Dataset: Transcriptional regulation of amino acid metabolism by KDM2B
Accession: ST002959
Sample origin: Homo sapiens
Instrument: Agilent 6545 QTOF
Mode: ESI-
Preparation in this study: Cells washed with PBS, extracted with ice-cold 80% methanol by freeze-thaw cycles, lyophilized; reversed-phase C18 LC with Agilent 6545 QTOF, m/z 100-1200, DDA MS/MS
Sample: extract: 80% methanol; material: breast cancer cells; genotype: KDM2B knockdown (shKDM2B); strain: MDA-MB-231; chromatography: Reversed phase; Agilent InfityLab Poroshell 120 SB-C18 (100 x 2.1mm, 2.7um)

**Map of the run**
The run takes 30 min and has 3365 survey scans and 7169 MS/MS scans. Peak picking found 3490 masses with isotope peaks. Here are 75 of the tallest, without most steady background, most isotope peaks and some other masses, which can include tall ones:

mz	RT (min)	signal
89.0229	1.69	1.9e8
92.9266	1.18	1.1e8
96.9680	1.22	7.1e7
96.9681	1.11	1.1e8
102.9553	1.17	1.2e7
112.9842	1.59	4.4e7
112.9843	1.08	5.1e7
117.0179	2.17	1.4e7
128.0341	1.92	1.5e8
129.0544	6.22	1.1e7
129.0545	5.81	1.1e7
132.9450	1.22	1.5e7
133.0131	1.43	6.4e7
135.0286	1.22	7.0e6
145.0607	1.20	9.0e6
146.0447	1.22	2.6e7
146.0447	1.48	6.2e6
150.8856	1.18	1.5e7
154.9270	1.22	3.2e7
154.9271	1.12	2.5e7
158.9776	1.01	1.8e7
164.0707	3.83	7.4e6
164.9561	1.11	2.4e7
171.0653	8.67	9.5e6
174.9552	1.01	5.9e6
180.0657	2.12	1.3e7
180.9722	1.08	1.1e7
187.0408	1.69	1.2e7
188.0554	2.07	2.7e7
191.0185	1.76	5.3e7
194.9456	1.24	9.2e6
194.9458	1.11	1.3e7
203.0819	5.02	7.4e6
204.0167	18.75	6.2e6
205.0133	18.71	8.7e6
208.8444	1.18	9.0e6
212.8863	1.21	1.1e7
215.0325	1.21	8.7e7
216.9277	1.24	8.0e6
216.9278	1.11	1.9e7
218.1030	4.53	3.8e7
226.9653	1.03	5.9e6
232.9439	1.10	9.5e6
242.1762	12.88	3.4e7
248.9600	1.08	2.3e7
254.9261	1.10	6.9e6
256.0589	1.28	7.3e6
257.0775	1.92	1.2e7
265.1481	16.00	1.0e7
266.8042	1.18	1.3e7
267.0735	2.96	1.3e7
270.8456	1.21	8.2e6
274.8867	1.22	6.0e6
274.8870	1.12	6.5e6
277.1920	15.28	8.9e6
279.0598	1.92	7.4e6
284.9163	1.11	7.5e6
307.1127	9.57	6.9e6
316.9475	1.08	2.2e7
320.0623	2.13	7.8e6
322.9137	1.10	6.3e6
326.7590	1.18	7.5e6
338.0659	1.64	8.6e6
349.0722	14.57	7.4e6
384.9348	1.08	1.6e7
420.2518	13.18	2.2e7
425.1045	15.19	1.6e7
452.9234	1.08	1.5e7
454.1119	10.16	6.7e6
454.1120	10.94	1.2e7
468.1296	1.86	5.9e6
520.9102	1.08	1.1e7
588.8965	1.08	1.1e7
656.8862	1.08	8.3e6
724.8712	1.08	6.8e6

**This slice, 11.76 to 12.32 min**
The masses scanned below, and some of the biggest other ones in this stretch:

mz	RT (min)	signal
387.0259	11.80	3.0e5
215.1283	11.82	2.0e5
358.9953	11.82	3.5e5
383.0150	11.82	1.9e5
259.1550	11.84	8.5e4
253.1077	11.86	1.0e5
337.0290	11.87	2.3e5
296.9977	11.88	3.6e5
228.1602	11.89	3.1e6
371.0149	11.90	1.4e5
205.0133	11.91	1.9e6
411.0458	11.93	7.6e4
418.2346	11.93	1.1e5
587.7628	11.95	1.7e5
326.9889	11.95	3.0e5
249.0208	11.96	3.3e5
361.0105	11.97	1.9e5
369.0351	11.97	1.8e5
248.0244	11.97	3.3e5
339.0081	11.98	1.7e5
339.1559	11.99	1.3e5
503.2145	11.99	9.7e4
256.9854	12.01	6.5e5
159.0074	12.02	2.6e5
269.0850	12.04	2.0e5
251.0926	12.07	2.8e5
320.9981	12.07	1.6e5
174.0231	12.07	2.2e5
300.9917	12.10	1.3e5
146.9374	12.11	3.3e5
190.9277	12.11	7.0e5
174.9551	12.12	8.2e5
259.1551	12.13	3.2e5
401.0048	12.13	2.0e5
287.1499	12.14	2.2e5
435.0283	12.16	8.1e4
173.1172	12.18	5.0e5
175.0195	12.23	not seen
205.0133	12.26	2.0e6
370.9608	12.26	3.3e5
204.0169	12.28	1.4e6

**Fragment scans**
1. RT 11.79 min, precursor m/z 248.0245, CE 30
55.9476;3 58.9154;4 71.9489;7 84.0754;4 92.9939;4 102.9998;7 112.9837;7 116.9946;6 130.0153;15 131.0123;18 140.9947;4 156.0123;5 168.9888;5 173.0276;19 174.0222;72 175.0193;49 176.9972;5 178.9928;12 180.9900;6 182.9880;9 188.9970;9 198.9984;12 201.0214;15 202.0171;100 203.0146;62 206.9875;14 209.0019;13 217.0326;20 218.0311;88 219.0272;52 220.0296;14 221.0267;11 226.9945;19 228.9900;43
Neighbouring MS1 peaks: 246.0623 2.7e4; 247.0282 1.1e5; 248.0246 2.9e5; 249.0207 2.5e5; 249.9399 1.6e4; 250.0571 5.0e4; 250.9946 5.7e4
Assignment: Precursor loses CH2O2 to 202.0171, C2H2O3 to 174.0222.

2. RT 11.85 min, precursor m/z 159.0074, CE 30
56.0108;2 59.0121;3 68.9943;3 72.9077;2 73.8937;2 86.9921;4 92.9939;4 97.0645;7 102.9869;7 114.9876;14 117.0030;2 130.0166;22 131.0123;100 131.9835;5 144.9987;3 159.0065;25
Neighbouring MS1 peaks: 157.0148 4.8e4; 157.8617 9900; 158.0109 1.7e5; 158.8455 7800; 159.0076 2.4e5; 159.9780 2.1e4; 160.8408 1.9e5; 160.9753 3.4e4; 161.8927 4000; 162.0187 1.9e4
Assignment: Likely formula C9H4O3 ([M-H]-, ion C9H3O3-). (p = 0.83)

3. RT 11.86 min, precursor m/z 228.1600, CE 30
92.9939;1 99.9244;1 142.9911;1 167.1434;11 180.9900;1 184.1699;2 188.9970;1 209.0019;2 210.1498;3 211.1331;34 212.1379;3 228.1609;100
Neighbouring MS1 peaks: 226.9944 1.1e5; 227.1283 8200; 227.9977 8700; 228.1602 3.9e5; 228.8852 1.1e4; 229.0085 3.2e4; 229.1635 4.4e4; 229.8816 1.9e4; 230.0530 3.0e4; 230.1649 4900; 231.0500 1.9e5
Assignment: Ranked ion formulas (unconfirmed): C12H22NO3-, score 0.93. The first would be C12H23NO3 as [M-H]-. If C12H22NO3-: assigned ions: 211.1331 C12H19O3-, 184.1699 C11H22NO-, 167.1434 C11H19O-.

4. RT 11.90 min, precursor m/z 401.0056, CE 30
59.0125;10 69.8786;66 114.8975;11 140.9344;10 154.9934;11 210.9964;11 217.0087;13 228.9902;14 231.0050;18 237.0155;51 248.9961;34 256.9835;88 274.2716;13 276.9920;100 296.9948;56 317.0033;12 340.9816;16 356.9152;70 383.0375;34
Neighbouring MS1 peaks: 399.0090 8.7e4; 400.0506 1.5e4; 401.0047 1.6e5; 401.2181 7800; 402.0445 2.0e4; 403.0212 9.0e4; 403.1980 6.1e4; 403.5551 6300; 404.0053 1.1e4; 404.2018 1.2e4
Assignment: Precursor loses C2H4O2 to 340.9816.

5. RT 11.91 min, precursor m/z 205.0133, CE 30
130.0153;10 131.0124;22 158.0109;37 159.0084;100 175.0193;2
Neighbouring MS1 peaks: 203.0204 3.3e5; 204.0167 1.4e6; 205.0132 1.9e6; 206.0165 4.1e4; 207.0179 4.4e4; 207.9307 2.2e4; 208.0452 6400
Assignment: Tentative composition C10H5O5-. This ion alone may not settle the call.

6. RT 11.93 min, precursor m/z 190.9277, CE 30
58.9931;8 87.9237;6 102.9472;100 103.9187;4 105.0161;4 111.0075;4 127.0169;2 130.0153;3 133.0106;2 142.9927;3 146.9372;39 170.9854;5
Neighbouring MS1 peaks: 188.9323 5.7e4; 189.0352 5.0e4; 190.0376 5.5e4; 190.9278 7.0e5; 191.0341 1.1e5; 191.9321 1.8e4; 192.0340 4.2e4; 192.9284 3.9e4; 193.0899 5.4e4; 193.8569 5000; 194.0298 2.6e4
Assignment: Reads as inorganic or metal-containing ion. (p = 0.80)

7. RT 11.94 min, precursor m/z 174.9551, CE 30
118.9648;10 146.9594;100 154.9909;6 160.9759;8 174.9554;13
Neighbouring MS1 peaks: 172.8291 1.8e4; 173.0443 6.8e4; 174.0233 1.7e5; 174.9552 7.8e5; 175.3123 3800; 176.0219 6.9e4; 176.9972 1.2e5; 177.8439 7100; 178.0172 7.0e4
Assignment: Likely calcium adduct ion: CaC3H3O6-. This scan alone may not settle the call. (p = 0.84)

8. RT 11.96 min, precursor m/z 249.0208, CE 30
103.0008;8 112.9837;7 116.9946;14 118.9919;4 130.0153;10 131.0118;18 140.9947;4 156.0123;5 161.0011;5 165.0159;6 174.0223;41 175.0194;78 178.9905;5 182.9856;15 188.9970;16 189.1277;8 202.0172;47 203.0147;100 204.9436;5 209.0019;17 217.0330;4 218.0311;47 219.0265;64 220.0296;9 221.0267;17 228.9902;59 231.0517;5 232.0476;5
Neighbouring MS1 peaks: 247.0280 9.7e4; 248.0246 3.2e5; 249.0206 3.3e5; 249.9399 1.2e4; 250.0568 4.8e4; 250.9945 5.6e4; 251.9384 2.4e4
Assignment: Precursor loses CH2O2 to 203.0147, C2H4O2 to 188.9970, C2H2O3 to 175.0194.

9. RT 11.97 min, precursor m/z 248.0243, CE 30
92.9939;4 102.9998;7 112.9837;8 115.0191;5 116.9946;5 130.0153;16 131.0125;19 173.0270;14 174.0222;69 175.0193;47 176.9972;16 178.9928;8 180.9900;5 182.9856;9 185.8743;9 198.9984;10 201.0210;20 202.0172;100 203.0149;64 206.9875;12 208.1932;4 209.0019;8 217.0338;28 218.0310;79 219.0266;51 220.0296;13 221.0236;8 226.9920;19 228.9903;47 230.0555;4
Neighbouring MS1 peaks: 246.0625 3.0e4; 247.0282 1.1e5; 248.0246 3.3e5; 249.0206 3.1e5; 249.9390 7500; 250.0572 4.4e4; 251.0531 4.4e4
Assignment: Precursor loses CH2O2 to 202.0172, C2H2O3 to 174.0222.

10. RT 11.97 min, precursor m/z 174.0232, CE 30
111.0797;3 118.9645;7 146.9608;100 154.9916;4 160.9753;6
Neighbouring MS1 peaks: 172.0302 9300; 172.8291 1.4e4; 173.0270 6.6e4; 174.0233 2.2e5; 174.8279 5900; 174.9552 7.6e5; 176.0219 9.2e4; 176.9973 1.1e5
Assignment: Reads as inorganic or metal-containing ion. (p = 0.80)

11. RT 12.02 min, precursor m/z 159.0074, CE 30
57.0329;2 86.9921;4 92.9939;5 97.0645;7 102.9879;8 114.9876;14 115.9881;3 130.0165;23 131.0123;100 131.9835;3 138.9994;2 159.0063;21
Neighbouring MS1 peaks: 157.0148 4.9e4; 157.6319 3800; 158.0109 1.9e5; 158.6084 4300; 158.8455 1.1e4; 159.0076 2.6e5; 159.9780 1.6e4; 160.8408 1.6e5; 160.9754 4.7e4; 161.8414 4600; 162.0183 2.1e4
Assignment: Likely formula C9H4O3 ([M-H]-, ion C9H3O3-). (p = 0.84)

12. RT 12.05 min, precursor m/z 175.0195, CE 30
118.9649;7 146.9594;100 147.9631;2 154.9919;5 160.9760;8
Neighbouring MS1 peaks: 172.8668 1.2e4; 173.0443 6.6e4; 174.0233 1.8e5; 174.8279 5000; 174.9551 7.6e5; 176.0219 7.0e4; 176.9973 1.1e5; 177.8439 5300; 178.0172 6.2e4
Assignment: Reads as inorganic or metal-containing ion. (p = 0.80)

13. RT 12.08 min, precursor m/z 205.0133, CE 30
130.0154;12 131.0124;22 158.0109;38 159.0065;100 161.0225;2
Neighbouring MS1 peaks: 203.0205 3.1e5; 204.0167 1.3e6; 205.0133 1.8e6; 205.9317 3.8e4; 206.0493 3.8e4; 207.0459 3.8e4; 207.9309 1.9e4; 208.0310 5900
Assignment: Tentative composition C10H5O5-. This ion alone may not settle the call. (p = 0.77)

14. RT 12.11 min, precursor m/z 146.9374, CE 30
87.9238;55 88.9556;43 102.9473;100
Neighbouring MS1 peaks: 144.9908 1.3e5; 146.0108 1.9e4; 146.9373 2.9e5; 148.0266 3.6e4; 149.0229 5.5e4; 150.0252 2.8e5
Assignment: Reads as inorganic or metal-containing ion. This scan alone may not settle the call. (p = 0.78)

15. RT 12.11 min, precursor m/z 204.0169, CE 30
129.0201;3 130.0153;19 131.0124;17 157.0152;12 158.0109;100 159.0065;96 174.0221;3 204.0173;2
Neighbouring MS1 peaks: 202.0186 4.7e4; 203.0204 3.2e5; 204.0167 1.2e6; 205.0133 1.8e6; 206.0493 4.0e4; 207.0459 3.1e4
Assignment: Precursor loses CH2O2 to 158.0109, C2H2O3 to 130.0153.

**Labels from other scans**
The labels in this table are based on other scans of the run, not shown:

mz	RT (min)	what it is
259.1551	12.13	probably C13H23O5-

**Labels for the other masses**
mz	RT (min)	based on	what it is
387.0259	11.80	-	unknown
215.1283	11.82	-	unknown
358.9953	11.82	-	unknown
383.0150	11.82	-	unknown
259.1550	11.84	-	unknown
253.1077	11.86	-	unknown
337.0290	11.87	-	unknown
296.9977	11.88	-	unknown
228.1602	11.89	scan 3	unknown
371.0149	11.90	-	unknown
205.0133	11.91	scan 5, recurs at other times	tentatively C10H5O5- (perhaps background, or a peak's tail)
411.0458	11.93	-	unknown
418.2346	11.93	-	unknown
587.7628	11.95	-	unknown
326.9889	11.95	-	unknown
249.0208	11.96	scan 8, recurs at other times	unknown (perhaps background, or a peak's tail)
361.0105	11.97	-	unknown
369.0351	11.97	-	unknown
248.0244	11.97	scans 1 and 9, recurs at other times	unknown (perhaps background, or a peak's tail)
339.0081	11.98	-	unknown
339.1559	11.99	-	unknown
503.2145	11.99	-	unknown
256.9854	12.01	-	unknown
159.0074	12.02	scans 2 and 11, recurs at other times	probably C9H4O3 [M-H]- (perhaps background, or a peak's tail)
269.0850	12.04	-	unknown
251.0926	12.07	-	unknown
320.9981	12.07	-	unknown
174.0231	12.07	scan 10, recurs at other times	probably an inorganic or metal-containing ion (perhaps background, or a peak's tail)
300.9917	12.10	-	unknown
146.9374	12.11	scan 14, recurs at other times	probably an inorganic or metal-containing ion (perhaps background, or a peak's tail)
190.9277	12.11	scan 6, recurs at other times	probably an inorganic or metal-containing ion (perhaps background, or a peak's tail)
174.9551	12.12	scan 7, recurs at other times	probably a calcium adduct ion (perhaps background, or a peak's tail)
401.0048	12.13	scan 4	unknown
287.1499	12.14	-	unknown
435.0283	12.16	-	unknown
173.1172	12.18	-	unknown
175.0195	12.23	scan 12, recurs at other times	probably an inorganic or metal-containing ion (not in the survey scan, so doubtful) (perhaps background, or a peak's tail)
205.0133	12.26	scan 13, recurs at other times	tentatively C10H5O5- (perhaps background, or a peak's tail)
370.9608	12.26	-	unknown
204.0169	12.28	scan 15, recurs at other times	unknown (perhaps background, or a peak's tail)